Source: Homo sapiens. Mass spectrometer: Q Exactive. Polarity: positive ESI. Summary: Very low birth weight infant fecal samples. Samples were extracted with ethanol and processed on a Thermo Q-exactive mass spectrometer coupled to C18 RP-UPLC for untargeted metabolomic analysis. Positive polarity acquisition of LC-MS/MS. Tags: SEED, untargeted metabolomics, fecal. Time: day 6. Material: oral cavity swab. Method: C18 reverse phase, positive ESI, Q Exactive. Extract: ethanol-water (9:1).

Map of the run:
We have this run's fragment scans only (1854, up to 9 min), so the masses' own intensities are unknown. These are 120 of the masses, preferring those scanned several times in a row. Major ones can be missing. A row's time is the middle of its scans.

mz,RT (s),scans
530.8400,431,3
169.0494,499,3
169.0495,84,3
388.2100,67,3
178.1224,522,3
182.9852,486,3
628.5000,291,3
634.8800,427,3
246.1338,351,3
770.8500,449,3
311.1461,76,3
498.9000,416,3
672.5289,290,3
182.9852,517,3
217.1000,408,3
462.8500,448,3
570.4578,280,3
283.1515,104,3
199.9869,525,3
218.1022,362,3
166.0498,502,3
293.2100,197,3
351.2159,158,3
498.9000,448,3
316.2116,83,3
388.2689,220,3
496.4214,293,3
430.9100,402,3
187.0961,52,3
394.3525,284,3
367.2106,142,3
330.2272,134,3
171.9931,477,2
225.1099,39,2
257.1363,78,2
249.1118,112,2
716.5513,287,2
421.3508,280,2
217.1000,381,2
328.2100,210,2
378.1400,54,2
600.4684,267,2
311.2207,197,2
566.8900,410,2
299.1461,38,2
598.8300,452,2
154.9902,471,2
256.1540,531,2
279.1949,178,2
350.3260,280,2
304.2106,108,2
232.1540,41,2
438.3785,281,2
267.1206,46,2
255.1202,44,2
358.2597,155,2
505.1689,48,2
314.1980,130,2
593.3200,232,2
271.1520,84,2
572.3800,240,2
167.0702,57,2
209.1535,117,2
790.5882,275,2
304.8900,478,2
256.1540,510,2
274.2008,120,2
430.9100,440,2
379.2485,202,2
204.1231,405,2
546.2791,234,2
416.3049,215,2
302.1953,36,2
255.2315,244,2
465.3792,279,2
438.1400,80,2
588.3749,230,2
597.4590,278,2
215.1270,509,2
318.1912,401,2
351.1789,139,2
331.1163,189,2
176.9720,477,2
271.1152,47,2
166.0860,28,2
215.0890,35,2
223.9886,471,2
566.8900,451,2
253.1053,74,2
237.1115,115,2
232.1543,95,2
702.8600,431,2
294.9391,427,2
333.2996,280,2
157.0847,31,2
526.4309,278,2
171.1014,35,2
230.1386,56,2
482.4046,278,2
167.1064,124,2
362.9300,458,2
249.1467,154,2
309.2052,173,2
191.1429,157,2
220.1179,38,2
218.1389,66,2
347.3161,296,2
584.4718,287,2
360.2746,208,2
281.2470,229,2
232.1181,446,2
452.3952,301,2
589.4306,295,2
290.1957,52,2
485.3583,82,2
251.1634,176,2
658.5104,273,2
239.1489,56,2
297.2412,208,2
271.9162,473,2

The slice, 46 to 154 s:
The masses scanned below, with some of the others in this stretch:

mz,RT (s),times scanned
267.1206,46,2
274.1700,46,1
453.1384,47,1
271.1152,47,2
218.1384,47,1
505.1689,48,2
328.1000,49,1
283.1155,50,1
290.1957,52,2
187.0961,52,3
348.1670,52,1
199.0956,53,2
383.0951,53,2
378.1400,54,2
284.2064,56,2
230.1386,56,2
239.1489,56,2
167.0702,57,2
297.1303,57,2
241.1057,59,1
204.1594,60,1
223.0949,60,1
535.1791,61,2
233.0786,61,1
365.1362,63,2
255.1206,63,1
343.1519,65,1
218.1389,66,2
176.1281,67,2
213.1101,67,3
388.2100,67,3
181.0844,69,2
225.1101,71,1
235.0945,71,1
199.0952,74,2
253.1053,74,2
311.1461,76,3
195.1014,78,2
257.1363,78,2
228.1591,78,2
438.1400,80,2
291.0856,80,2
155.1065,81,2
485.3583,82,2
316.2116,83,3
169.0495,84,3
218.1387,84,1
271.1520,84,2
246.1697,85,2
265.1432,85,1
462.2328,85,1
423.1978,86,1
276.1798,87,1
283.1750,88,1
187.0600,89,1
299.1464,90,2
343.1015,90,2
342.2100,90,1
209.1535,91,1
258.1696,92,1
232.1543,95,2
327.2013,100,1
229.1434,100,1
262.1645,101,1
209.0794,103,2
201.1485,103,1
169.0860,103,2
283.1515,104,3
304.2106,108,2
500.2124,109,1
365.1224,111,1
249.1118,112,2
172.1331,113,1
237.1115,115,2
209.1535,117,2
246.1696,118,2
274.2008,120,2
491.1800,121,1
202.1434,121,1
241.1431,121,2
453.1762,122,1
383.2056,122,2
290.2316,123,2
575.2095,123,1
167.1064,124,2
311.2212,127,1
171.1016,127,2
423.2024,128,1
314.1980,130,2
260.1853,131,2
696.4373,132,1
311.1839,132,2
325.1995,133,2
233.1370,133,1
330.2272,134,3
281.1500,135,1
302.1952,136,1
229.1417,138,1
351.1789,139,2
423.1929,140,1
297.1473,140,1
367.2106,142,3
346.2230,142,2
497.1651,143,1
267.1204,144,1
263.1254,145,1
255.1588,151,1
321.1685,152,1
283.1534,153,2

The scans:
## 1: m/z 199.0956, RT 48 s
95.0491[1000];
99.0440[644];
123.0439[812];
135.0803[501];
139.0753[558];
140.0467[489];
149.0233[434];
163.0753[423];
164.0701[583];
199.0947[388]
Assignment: Ion C10H15O4+, likely [M+H]+ of C10H14O4; structure open. Confidence 0.95.
Assigned peaks: m/z 95.0491 C6H7O+ | m/z 99.0440 C5H7O2+ | m/z 123.0439 C7H7O2+ loss of C3H8O2 | m/z 135.0803 C9H11O+ loss of CH2O2 + H2O | m/z 139.0753 C8H11O2+ loss of C2H4O2 | m/z 140.0467 C7H8O3+• | m/z 163.0753 C10H11O2+ loss of 2 H2O | m/z 199.0947 precursor

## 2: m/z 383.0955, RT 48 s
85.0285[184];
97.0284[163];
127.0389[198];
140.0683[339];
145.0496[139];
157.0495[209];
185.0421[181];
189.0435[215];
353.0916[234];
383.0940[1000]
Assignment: Ion C15H20NaO10+, likely [M+Na]+ of C15H20O10; structure open. Confidence 0.75.
Assigned peaks: m/z 85.0285 C4H5O2+ | m/z 97.0284 C5H5O2+ | m/z 127.0389 C6H7O3+ | m/z 145.0496 C6H9O4+ | m/z 157.0495 C7H9O4+ | m/z 185.0421 C6H10NaO5+ | m/z 383.0940 precursor

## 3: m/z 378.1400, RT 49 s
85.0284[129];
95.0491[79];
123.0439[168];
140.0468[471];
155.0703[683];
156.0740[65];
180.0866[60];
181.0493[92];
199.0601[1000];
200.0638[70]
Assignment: Comes out with scan 2, and together they fit one molecule, C15H20O10, as [M+Na]+ there and [M+NH4]+ here. [M+NH4]+ of C15H20O10: Glucosyringic acid, COc1cc(C(=O)O)cc(OC)c1OC1OC(CO)C(O)C(O)C1O, or an isomer much like it. Confidence 0.94. Likely class: Tannins.
Possible structures for C15H20O10 [M+NH4]+ (probability): Glucosyringic acid, COc1cc(C(=O)O)cc(OC)c1OC1OC(CO)C(O)C(O)C1O: 0.40 | Benzoic acid + 1O, 2MeO, O-Hex, COc1cc(C(=O)OC2OC(CO)C(O)C(O)C2O)cc(OC)c1O: 0.12 | not listed: 0.48
Assigned peaks: m/z 85.0284 C4H5O2+ | m/z 95.0491 C6H7O+ | m/z 123.0439 C7H7O2+ | m/z 140.0468 C7H8O3+• | m/z 155.0703 C8H11O3+ | m/z 180.0866 C6H14NO5+ | m/z 181.0493 C9H9O4+ | m/z 199.0601 C9H11O5+

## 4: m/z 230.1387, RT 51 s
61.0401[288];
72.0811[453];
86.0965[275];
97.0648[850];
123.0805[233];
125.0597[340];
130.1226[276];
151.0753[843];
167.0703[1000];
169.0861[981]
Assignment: Composition C11H20NO4+; not identified further. Confidence 1.00.
Assigned peaks: m/z 97.0648 C6H9O+ | m/z 125.0597 C7H9O2+ | m/z 151.0753 C9H11O2+ | m/z 167.0703 C9H11O3+ | m/z 169.0861 C9H13O3+ loss of C2H7NO

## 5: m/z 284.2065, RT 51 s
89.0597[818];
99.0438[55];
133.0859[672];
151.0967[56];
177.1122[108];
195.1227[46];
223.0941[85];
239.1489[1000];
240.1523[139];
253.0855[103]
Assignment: [M+NH4]+ of C12H26O6; best candidate, uncertain: 3,6,9,12,15-Pentaoxaheptadecan-1-ol, CCOCCOCCOCCOCCOCCO. Confidence 0.53. Likely class: Organooxygen compounds.
Possible structures for C12H26O6 [M+NH4]+ (probability): 3,6,9,12,15-Pentaoxaheptadecan-1-ol, CCOCCOCCOCCOCCOCCO: 0.53 | not listed: 0.47
Assigned peaks: m/z 89.0597 C4H9O2+ | m/z 99.0438 C5H7O2+ | m/z 133.0859 C6H13O3+ | m/z 151.0967 C6H15O4+ | m/z 195.1227 C8H19O5+ loss of C4H11NO | m/z 239.1489 C10H23O6+ loss of C2H7N

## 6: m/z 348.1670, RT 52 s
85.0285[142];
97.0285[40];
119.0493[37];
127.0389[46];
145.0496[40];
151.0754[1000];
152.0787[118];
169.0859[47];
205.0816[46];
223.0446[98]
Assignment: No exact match. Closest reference: 3-[4-[(2S,3R,4S,5S,6R)-3,4,5-trihydroxy-6-(hydroxymethyl)oxan-2-yl]oxyphenyl]prop-2-enoic acid, O=C(O)C=Cc1ccc(OC2OC(CO)C(O)C(O)C2O)cc1 ([M+NH4]+ 344.1340), shifted by +4.0313 (+H4). 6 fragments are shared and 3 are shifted. So [M+NH4]+ of C15H22O8. Suggests four more hydrogens. The link is tentative.
Assigned peaks: m/z 85.0285 C4H5O2+ | m/z 97.0285 C5H5O2+ | m/z 119.0493 C8H7O+ | m/z 127.0389 C6H7O3+ | m/z 145.0496 C6H9O4+ | m/z 151.0754 C9H11O2+ | m/z 169.0859 C9H13O3+

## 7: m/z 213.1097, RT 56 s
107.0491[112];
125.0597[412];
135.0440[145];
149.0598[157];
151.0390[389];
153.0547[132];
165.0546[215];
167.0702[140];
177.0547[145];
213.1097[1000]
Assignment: Tentative composition C9H18NaO4+. This spectrum alone may not be enough to confirm it.

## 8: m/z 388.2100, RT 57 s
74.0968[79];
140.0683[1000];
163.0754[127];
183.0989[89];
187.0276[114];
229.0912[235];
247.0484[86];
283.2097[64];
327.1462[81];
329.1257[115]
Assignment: Tentative composition C22H30NO5+. This scan alone may not settle the call. Some main peaks are unassigned, so the spectrum may be mixed.

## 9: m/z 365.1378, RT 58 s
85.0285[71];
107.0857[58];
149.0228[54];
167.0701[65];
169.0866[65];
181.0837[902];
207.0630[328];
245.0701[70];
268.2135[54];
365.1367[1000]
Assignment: Tentative composition C20H22NaO5+. Confidence 0.71.
Assigned peaks: m/z 85.0285 C4H5O2+ | m/z 107.0857 C8H11+ | m/z 149.0228 C8H5O3+ | m/z 167.0701 C9H11O3+ | m/z 169.0866 C9H13O3+ | m/z 181.0837 C8H14NaO3+ | m/z 207.0630 C9H12NaO4+ | m/z 365.1367 precursor

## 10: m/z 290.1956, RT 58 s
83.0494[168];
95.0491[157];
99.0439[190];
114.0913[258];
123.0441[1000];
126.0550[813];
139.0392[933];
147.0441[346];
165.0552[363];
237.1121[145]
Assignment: Tentative composition C14H28NO5+. This scan alone may not settle the call. Confidence 0.87.
Assigned peaks: m/z 83.0494 C5H7O+ | m/z 95.0491 C6H7O+ | m/z 99.0439 C5H7O2+ | m/z 123.0441 C7H7O2+ | m/z 139.0392 C7H7O3+ | m/z 147.0441 C9H7O2+

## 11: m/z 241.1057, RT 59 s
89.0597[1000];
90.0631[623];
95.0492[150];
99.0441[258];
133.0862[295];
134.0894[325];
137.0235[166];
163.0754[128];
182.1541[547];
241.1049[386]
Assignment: Tentative composition C12H17O5+. This spectrum alone may not be enough to confirm it. Confidence 0.69.
Assigned peaks: m/z 89.0597 C4H9O2+ | m/z 95.0492 C6H7O+ | m/z 99.0441 C5H7O2+ | m/z 133.0862 C6H13O3+ | m/z 137.0235 C7H5O3+ | m/z 163.0754 C10H11O2+ loss of C2H6O3 | m/z 241.1049 precursor

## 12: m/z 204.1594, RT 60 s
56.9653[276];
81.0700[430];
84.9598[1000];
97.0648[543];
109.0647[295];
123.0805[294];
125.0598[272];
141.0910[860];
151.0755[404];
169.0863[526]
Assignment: Ion C10H22NO3+, likely [M+NH4]+ of C10H18O3; structure open. Confidence 0.75.
Assigned peaks: m/z 81.0700 C6H9+ | m/z 97.0648 C6H9O+ | m/z 109.0647 C7H9O+ | m/z 141.0910 C8H13O2+

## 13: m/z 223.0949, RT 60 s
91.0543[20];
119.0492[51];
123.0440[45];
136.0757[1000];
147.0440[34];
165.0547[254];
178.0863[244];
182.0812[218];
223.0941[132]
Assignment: Tentative composition C10H16NaO4+. This spectrum alone may not be enough to confirm it. Some main peaks are unassigned, so the spectrum may be mixed.

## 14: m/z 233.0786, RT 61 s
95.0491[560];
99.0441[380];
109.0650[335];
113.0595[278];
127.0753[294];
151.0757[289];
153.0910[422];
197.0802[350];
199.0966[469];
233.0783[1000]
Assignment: Tentative composition C11H14NaO4+. This scan alone may not settle the call. Confidence 0.87.
Assigned peaks: m/z 95.0491 C6H7O+ | m/z 99.0441 C5H7O2+ | m/z 109.0650 C7H9O+ | m/z 113.0595 C6H9O2+ | m/z 127.0753 C7H11O2+ | m/z 151.0757 C9H11O2+ loss of C2H3NaO2 | m/z 153.0910 C9H13O2+ loss of C2HNaO2 | m/z 197.0802 C10H13O4+ loss of CHNa | m/z 233.0783 precursor

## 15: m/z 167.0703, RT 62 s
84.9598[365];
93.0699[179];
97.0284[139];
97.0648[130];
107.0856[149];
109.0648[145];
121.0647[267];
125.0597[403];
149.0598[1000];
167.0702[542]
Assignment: Ion C9H11O3+, likely [M+H]+ of C9H10O3; structure open. Confidence 0.81.
Assigned peaks: m/z 93.0699 C7H9+ loss of C2H2O3 | m/z 97.0284 C5H5O2+ loss of C4H6O | m/z 97.0648 C6H9O+ loss of C3H2O2 | m/z 109.0648 C7H9O+ loss of C2H2O2 | m/z 121.0647 C8H9O+ loss of CH2O2 | m/z 125.0597 C7H9O2+ loss of C2H2O | m/z 149.0598 C9H9O2+ loss of H2O | m/z 167.0702 precursor

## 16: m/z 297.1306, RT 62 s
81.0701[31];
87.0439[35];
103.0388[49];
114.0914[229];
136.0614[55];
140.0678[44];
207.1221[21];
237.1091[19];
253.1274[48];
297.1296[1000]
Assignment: Tentative composition C13H22NaO6+. Another ion of the same compound would help confirm this.

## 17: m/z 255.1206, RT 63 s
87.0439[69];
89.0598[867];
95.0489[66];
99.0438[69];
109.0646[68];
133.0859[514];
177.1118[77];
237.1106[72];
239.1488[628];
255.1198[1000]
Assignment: Ion C11H20NaO5+, likely [M+Na]+ of C11H20O5; structure open. This scan alone may not settle the call. Confidence 0.71.
Assigned peaks: m/z 87.0439 C4H7O2+ | m/z 89.0598 C4H9O2+ | m/z 95.0489 C6H7O+ | m/z 99.0438 C5H7O2+ | m/z 109.0646 C7H9O+ | m/z 133.0859 C6H13O3+ | m/z 177.1118 C8H17O4+ loss of C3H3NaO | m/z 237.1106 C11H18NaO4+ loss of H2O | m/z 255.1198 precursor

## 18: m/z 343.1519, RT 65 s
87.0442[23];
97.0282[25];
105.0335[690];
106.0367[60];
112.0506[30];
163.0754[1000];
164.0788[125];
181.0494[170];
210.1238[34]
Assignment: [M+H]+ of C20H22O5; best candidate, uncertain: Di(propylene glycol) dibenzoate, CC(COCC(C)OC(=O)c1ccccc1)OC(=O)c1ccccc1. Confidence 0.60. Likely class: Benzene and substituted derivatives.
Possible structures for C20H22O5 [M+H]+ (probability): Di(propylene glycol) dibenzoate, CC(COCC(C)OC(=O)c1ccccc1)OC(=O)c1ccccc1: 0.60 | 2-(2-benzoyloxypropoxy)propyl benzoate, CC(COC(=O)c1ccccc1)OCC(C)OC(=O)c1ccccc1: 0.11 | 3-(3-benzoyloxypropoxy)propyl benzoate, O=C(OCCCOCCCOC(=O)c1ccccc1)c1ccccc1: 0.10 | 2-(1-benzoyloxypropan-2-yloxy)propyl benzoate, CC(COC(=O)c1ccccc1)OC(C)COC(=O)c1ccccc1: 0.09 | not listed: 0.10
Assigned peaks: m/z 105.0335 C7H5O+ | m/z 163.0754 C10H11O2+ | m/z 181.0494 C9H9O4+

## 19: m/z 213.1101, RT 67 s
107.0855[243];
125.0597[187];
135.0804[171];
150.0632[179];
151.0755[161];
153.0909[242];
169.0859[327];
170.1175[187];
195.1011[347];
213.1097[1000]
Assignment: Tentative composition C9H18NaO4+. This spectrum alone may not be enough to confirm it.

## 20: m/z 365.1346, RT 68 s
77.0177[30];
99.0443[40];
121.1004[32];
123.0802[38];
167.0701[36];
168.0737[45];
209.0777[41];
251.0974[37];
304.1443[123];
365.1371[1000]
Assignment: Tentative composition C20H22NaO5+. This scan alone may not settle the call. Confidence 0.83.
Assigned peaks: m/z 99.0443 C5H7O2+ | m/z 167.0701 C9H11O3+ | m/z 209.0777 C9H14NaO4+ | m/z 304.1443 C19H21NaO2+• | m/z 365.1371 precursor

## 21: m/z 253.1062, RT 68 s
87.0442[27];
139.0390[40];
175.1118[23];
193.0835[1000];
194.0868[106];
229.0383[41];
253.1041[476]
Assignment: Tentative composition C11H18NaO5+. Confidence 0.68.
Assigned peaks: m/z 139.0390 C7H7O3+ | m/z 193.0835 C9H14NaO3+ loss of C2H4O2 | m/z 253.1041 precursor

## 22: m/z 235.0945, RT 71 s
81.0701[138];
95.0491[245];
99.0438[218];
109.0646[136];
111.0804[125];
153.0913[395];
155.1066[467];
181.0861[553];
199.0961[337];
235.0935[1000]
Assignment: Tentative composition C11H16NaO4+. Another ion of the same compound would help confirm this. Confidence 0.75.
Assigned peaks: m/z 81.0701 C6H9+ | m/z 95.0491 C6H7O+ | m/z 99.0438 C5H7O2+ | m/z 109.0646 C7H9O+ | m/z 111.0804 C7H11O+ | m/z 153.0913 C9H13O2+ loss of C2H3NaO2 | m/z 155.1066 C9H15O2+ loss of C2HNaO2 | m/z 181.0861 C10H13O3+ loss of CH3NaO | m/z 199.0961 C10H15O4+ loss of CHNa | m/z 235.0935 precursor

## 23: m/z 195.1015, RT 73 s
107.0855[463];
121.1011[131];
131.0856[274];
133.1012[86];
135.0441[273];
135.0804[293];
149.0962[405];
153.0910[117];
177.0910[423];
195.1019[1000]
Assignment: Ion C11H15O3+, likely [M+H]+ of C11H14O3; structure open. Confidence 0.87.
Possible structures for C11H14O3 [M+H]+ (probability): Galiellalactone, CC1C=C2C(=O)OC3CCC(C1)C23O: 0.18 | Dehydrololiolide, (R)-, CC1(C)CC(=O)CC2(C)OC(=O)C=C12: 0.06 | 4a,5-dimethyl-4,5,6,7-tetrahydroisochromene-1,3-dione, CC1CCC=C2C(=O)OC(=O)CC21C: 0.04 | 8-methyl-2-oxatricyclo[6.3.0.01,5]undecane-3,9-dione, CC12CCC3CC(=O)OC31CCC2=O: 0.03 | not listed: 0.69
Assigned peaks: m/z 107.0855 C8H11+ loss of C3H4O3 | m/z 131.0856 C10H11+ loss of CH2O2 + H2O | m/z 133.1012 C10H13+ loss of CH2O3 | m/z 135.0441 C8H7O2+ loss of C3H8O | m/z 135.0804 C9H11O+ loss of C2H4O2 | m/z 149.0962 C10H13O+ loss of CH2O2 | m/z 153.0910 C9H13O2+ loss of C2H2O | m/z 177.0910 C11H13O2+ loss of H2O | m/z 195.1019 precursor

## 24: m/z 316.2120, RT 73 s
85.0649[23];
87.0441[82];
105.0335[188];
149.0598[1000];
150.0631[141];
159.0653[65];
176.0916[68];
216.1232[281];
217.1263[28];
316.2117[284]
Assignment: Ion C16H30NO5+, likely [M+H]+ of C16H29NO5; structure open. This scan alone may not settle the call. Confidence 0.89.
Possible structures for C16H29NO5 [M+H]+ (probability): COC(=O)CCC(=O)OCCN1C(C)(C)CC(O)CC1(C)C: 0.40 | C=C(CC(=O)OC)OOCCN1C(C)(C)CC(O)CC1(C)C: 0.05 | COC(=O)CCC(=O)OCCN1C(C)(C)CCC(O)C1(C)C: 0.03 | not listed: 0.52
Assigned peaks: m/z 87.0441 C4H7O2+ | m/z 105.0335 C7H5O+ | m/z 149.0598 C9H9O2+ | m/z 159.0653 C7H11O4+ | m/z 176.0916 C7H14NO4+ | m/z 216.1232 C10H18NO4+ | m/z 316.2117 precursor

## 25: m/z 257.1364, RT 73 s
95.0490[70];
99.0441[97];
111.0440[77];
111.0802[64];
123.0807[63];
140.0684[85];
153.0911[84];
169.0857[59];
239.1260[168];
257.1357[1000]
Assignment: Precursor loses H2O to 239.1260. No confident formula. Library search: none.

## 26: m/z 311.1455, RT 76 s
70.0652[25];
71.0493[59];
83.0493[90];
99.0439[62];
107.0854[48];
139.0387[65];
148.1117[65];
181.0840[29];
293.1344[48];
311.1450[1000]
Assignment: Precursor loses H2O to 293.1344. Low-mass fragments fit 148.1117 C10H14N+, 107.0854 C8H11+, 83.0493 C5H7O+, 71.0493 C4H7O+, 70.0652 C4H8N+. Often a marker: 70.0652 (proline immonium); isomers are possible. No confident formula. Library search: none.

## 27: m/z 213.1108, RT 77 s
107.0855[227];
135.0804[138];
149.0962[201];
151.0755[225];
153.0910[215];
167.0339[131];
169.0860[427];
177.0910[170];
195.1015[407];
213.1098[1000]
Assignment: Precursor loses H2O to 195.1015, 2 H2O to 177.0910. Tentative formulas, best first: C11H17O4+, score 0.88. Assuming C11H17O4+: fragment formulas: 195.1015 C11H15O3+, 177.0910 C11H13O2+, 169.0860 C9H13O3+, 153.0910 C9H13O2+, 151.0755 C9H11O2+, 149.0962 C10H13O+, 135.0804 C9H11O+, 107.0855 C8H11+. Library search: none.

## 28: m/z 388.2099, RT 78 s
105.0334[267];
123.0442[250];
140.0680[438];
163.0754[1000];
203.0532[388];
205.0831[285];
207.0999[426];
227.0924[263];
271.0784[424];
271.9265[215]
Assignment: Tentative composition C22H30NO5+. This scan alone may not settle the call.

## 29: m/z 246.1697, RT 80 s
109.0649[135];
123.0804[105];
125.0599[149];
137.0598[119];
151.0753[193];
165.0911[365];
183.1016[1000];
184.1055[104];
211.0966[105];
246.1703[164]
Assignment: Tentative composition C12H24NO4+. Confidence 0.88.
Assigned peaks: m/z 109.0649 C7H9O+ | m/z 125.0599 C7H9O2+ | m/z 151.0753 C9H11O2+ | m/z 165.0911 C10H13O2+ | m/z 183.1016 C10H15O3+ | m/z 246.1703 precursor

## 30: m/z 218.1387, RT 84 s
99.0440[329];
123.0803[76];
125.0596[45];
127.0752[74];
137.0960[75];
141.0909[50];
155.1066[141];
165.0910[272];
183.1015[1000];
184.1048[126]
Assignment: Ion C10H20NO4+, likely [M+NH4]+ of C10H16O4; structure open. Confidence 0.99.
Possible structures for C10H16O4 [M+NH4]+ (probability): 6,9-dioxo-decanoic acid, CC(=O)CCC(=O)CCCCC(=O)O: 0.18 | not listed: 0.82
Assigned peaks: m/z 99.0440 C5H7O2+ | m/z 125.0596 C7H9O2+ | m/z 127.0752 C7H11O2+ loss of C3H9NO2 | m/z 137.0960 C9H13O+ | m/z 141.0909 C8H13O2+ loss of C2H7NO2 | m/z 155.1066 C9H15O2+ loss of CH5NO2 | m/z 165.0910 C10H13O2+ loss of 2 H2O + NH3 | m/z 183.1015 C10H15O3+ loss of H2O + NH3

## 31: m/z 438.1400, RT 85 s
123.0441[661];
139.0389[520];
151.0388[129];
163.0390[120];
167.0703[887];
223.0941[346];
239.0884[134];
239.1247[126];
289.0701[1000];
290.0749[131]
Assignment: Ion C20H24NO10+, likely [M+NH4]+ of C20H20O10; structure open. Confidence 0.94.
Assigned peaks: m/z 123.0441 C7H7O2+ | m/z 139.0389 C7H7O3+ | m/z 151.0388 C8H7O3+ | m/z 163.0390 C9H7O3+ | m/z 167.0703 C9H11O3+ | m/z 289.0701 C15H13O6+

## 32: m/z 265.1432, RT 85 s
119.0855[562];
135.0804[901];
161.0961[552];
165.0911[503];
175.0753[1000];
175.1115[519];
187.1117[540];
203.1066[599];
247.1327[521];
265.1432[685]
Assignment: Composition C15H21O4+; not identified further. Confidence 1.00.
Assigned peaks: m/z 119.0855 C9H11+ | m/z 135.0804 C9H11O+ | m/z 161.0961 C11H13O+ | m/z 165.0911 C10H13O2+ | m/z 175.0753 C11H11O2+ loss of C4H10O2 | m/z 175.1115 C12H15O+ loss of C3H6O3 | m/z 187.1117 C13H15O+ loss of C2H6O3 | m/z 203.1066 C13H15O2+ loss of C2H6O2 | m/z 247.1327 C15H19O3+ loss of H2O | m/z 265.1432 precursor

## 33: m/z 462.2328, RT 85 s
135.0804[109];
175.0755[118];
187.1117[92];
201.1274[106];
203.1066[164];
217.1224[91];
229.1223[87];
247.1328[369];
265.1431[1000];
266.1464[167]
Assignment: Ion C21H36NO10+, likely [M+NH4]+ of C21H32O10; structure open. Confidence 0.99. Likely class: Prenol lipids.
Possible structures for C21H32O10 [M+NH4]+ (probability): dihydrophaseic acid 4-O-glucoside, CC(C=CC1(O)C2(C)COC1(C)CC(OC1OC(CO)C(O)C(O)C1O)C2)=CC(=O)O: 0.28 | CC1C2(OC3OC(CO)C(O)C(O)C3O)CC34CC(=O)OC3(CC(O)C4C)C1(C)CO2: 0.05 | not listed: 0.67
Assigned peaks: m/z 135.0804 C9H11O+ | m/z 175.0755 C11H11O2+ | m/z 187.1117 C13H15O+ | m/z 201.1274 C14H17O+ | m/z 203.1066 C13H15O2+ | m/z 217.1224 C14H17O2+ | m/z 229.1223 C15H17O2+ | m/z 247.1328 C15H19O3+ | m/z 265.1431 C15H21O4+

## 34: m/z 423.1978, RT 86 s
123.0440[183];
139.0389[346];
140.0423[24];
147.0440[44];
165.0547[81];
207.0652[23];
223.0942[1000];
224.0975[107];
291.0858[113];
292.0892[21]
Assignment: Appears at about the same time as scan 30, and the two masses fit one molecule, C10H16O4, as [M+NH4]+ there and [2M+Na]+ here. So this ion is probably C20H32NaO8+.
Assigned peaks: m/z 123.0440 C7H7O2+ | m/z 139.0389 C7H7O3+ | m/z 147.0440 C9H7O2+ | m/z 165.0547 C9H9O3+ | m/z 223.0942 C10H16NaO4+

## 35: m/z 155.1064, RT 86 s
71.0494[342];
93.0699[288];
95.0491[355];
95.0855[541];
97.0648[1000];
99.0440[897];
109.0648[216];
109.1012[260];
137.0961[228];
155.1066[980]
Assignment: Composition C9H15O2+; not identified further. Confidence 1.00.
Assigned peaks: m/z 71.0494 C4H7O+ loss of C5H8O | m/z 93.0699 C7H9+ loss of C2H6O2 | m/z 95.0491 C6H7O+ loss of C3H8O | m/z 95.0855 C7H11+ loss of C2H4O2 | m/z 97.0648 C6H9O+ loss of C3H6O | m/z 99.0440 C5H7O2+ loss of C4H8 | m/z 109.0648 C7H9O+ loss of C2H6O | m/z 109.1012 C8H13+ loss of CH2O2 | m/z 137.0961 C9H13O+ loss of H2O | m/z 155.1066 precursor

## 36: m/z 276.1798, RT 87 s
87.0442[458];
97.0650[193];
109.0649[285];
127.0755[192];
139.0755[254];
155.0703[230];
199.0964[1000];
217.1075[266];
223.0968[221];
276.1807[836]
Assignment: Composition C13H26NO5+; not identified further. Confidence 0.99.
Assigned peaks: m/z 87.0442 C4H7O2+ | m/z 97.0650 C6H9O+ | m/z 109.0649 C7H9O+ | m/z 127.0755 C7H11O2+ | m/z 139.0755 C8H11O2+ | m/z 199.0964 C10H15O4+ | m/z 217.1075 C10H17O5+ loss of C3H9N | m/z 276.1807 precursor

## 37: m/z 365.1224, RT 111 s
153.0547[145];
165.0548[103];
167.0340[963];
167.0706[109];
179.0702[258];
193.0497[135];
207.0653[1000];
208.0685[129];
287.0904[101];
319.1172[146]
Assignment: Tentative composition C18H21O8+. Confidence 0.63.
Assigned peaks: m/z 153.0547 C8H9O3+ | m/z 165.0548 C9H9O3+ | m/z 167.0340 C8H7O4+ | m/z 167.0706 C9H11O3+ | m/z 179.0702 C10H11O3+ | m/z 193.0497 C10H9O4+ | m/z 207.0653 C11H11O4+ | m/z 287.0904 C16H15O5+ loss of C2H6O3 | m/z 319.1172 C17H19O6+ loss of CH2O2

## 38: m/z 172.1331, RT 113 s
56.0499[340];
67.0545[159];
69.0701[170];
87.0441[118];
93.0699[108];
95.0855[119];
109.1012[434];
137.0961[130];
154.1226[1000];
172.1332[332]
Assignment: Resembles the [M+H]+ spectrum of gamma-Decalactone (CCCCCCC1CCC(=O)O1, m/z 171.1380); the precursor differs by +N -CH. 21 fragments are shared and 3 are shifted. Likely C9H17NO2, observed as [M+H]+. The link is tentative.
Assigned peaks: m/z 56.0499 C3H6N+ | m/z 67.0545 C5H7+ | m/z 69.0701 C5H9+ | m/z 93.0699 C7H9+ | m/z 95.0855 C7H11+ loss of C2H7NO2 | m/z 109.1012 C8H13+ loss of CH5NO2 | m/z 154.1226 C9H16NO+ loss of H2O | m/z 172.1332 precursor

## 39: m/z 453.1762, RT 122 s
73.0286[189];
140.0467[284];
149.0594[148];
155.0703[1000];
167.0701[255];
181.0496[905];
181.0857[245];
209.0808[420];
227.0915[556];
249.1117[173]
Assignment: Composition C22H29O10+; not identified further. Confidence 1.00. Likely class: Organooxygen compounds.
Assigned peaks: m/z 73.0286 C3H5O2+ | m/z 140.0467 C7H8O3+• | m/z 149.0594 C9H9O2+ | m/z 155.0703 C8H11O3+ | m/z 167.0701 C9H11O3+ | m/z 181.0496 C9H9O4+ | m/z 181.0857 C10H13O3+ | m/z 209.0808 C11H13O4+ | m/z 227.0915 C11H15O5+ | m/z 249.1117 C14H17O4+

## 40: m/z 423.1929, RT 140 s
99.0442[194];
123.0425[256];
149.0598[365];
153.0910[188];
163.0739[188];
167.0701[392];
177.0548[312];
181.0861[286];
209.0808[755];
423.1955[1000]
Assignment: Low-mass fragments fit 99.0442 C5H7O2+. No confident formula. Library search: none.

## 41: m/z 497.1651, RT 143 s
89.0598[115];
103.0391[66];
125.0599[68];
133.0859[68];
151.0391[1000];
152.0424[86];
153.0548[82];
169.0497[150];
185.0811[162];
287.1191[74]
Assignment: Ion C23H29O12+, likely [M+H]+ of C23H28O12; structure open. Confidence 0.95. Likely class: Tannins.
Possible structures for C23H28O12 [M+H]+ (probability): COc1cc(C(=O)OCC2OC(Oc3cc(OC)c(OC)c(OC)c3)C(O)C(O)C2O)ccc1O: 0.52 | not listed: 0.48
Assigned peaks: m/z 89.0598 C4H9O2+ | m/z 103.0391 C4H7O3+ | m/z 125.0599 C7H9O2+ | m/z 133.0859 C6H13O3+ | m/z 151.0391 C8H7O3+ | m/z 153.0548 C8H9O3+ | m/z 169.0497 C8H9O4+ | m/z 185.0811 C9H13O4+

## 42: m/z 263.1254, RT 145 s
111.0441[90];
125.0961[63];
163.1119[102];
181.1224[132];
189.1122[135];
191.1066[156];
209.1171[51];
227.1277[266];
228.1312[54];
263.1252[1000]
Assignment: Composition C13H20NaO4+; not identified further. Another ion of the same compound would help confirm this. Confidence 0.95.
Assigned peaks: m/z 111.0441 C6H7O2+ | m/z 163.1119 C11H15O+ | m/z 181.1224 C11H17O2+ loss of C2H3NaO2 | m/z 189.1122 C9H17O4+ loss of C4H3Na | m/z 191.1066 C12H15O2+ | m/z 209.1171 C12H17O3+ loss of CH3NaO | m/z 227.1277 C12H19O4+ loss of CHNa | m/z 263.1252 precursor

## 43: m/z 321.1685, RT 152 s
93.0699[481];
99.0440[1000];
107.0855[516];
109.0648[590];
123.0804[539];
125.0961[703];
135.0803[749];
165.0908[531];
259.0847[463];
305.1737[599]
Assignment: Composition C18H25O5+; not identified further. Another ion of the same compound would help confirm this. Confidence 0.93.
Assigned peaks: m/z 93.0699 C7H9+ | m/z 99.0440 C5H7O2+ | m/z 107.0855 C8H11+ | m/z 109.0648 C7H9O+ | m/z 135.0803 C9H11O+ | m/z 165.0908 C10H13O2+

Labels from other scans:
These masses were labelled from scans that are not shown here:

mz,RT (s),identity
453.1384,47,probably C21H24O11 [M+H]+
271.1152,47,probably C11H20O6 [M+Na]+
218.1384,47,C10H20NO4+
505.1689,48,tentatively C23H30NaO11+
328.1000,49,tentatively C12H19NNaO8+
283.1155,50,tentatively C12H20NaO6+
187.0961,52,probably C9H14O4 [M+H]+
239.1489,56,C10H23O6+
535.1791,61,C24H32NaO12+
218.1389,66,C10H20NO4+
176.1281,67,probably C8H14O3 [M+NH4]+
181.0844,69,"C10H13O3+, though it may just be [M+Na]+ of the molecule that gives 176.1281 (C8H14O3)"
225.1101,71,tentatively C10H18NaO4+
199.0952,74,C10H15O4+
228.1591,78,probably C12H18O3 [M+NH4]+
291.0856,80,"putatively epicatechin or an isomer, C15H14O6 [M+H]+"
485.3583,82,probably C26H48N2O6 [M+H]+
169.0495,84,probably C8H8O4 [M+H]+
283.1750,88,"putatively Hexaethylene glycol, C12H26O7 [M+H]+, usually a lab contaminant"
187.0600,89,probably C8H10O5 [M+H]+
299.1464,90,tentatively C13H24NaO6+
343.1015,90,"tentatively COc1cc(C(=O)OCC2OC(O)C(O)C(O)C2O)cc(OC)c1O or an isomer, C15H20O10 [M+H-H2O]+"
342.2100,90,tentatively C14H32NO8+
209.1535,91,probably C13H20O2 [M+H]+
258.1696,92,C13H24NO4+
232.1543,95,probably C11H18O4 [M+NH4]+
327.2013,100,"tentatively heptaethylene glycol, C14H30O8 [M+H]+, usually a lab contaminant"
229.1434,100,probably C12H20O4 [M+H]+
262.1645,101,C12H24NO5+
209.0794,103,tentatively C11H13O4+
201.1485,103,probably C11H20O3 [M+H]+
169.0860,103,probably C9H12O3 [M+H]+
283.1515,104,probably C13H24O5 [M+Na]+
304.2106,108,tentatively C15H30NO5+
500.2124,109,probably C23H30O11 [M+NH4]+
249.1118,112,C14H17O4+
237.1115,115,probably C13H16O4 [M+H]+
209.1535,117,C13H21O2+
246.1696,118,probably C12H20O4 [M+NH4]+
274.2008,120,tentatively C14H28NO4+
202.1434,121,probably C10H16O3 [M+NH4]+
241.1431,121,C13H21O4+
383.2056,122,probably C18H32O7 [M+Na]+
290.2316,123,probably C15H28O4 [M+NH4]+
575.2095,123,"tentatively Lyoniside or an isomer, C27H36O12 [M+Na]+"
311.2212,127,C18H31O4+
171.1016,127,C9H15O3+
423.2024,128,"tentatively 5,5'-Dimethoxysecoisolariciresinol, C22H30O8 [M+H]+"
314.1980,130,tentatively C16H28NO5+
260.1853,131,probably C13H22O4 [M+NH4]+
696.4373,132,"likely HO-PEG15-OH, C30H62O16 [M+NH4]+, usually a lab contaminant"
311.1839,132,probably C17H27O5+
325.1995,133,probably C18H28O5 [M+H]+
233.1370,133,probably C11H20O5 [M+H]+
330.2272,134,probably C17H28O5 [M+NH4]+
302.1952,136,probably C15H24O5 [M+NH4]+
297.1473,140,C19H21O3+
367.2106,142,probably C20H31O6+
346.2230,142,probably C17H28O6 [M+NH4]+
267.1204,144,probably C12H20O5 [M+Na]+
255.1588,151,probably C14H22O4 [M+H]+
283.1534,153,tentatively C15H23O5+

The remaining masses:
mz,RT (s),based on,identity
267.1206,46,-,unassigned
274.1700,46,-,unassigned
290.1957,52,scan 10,tentatively C14H28NO5+
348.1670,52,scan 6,probably C15H22O8 [M+NH4]+
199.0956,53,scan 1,probably C10H14O4 [M+H]+
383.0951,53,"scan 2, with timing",probably [M+Na]+ of the molecule that gives 378.1400 (Glucosyringic acid or an isomer)
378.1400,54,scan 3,"Glucosyringic acid or an isomer, C15H20O10 [M+NH4]+"
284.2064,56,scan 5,"tentatively 3,6,9,12,15-Pentaoxaheptadecan-1-ol, C12H26O6 [M+NH4]+, usually a lab contaminant"
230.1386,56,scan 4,C11H20NO4+
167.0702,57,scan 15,probably C9H10O3 [M+H]+
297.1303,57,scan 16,tentatively C13H22NaO6+
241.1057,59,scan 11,tentatively C12H17O5+
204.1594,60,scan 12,probably C10H18O3 [M+NH4]+
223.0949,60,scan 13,tentatively C10H16NaO4+ (the spectrum may be mixed)
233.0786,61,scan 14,tentatively C11H14NaO4+
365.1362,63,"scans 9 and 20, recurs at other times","tentatively C20H22NaO5+ (perhaps background, or a peak's tail)"
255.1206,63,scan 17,probably C11H20O5 [M+Na]+
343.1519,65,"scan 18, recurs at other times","tentatively Di(propylene glycol) dibenzoate, C20H22O5 [M+H]+, usually a lab contaminant (perhaps background, or a peak's tail)"
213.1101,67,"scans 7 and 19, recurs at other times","tentatively C9H18NaO4+ (perhaps background, or a peak's tail)"
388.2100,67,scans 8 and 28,tentatively C22H30NO5+ (the spectrum may be mixed)
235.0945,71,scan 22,tentatively C11H16NaO4+
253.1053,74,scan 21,tentatively C11H18NaO5+
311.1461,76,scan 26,unassigned
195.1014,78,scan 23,probably C11H14O3 [M+H]+
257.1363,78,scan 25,unassigned
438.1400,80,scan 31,probably C20H20O10 [M+NH4]+
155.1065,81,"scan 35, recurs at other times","C9H15O2+ (perhaps background, or a peak's tail)"
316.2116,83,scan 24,probably C16H29NO5 [M+H]+
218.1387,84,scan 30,probably C10H16O4 [M+NH4]+
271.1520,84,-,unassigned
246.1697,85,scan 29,tentatively C12H24NO4+
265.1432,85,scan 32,C15H21O4+
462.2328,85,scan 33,probably C21H32O10 [M+NH4]+
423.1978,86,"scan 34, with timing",probably [2M+Na]+ of the molecule that gives 218.1387 (C10H16O4)
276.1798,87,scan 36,C13H26NO5+
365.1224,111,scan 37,tentatively C18H21O8+
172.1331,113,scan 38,probably C9H17NO2 [M+H]+
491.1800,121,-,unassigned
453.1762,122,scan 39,C22H29O10+
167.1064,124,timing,probably [M+H-H2O]+ of the molecule that gives 202.1434 (C10H16O3)
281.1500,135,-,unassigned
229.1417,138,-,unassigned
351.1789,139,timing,probably [M+Na]+ of the molecule that gives 346.2230 (C17H28O6)
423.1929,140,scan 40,unassigned
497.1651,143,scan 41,probably C23H28O12 [M+H]+
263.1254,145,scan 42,probably C13H20NaO4+
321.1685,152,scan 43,probably C18H25O5+

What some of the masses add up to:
- At 54 s, 2 masses probably come from one molecule, Glucosyringic acid or an isomer (C15H20O10): 378.1400 [M+NH4]+ and 383.0951 [M+Na]+.
- At 84 s, 2 masses probably come from one molecule, C10H16O4: 218.1387 [M+NH4]+ and 423.1978 [2M+Na]+.
- At 121 s, 2 masses probably come from one molecule, C10H16O3: 202.1434 [M+NH4]+ and 167.1064 [M+H-H2O]+.
- At 142 s, 2 masses probably come from one molecule, C17H28O6: 346.2230 [M+NH4]+ and 351.1789 [M+Na]+.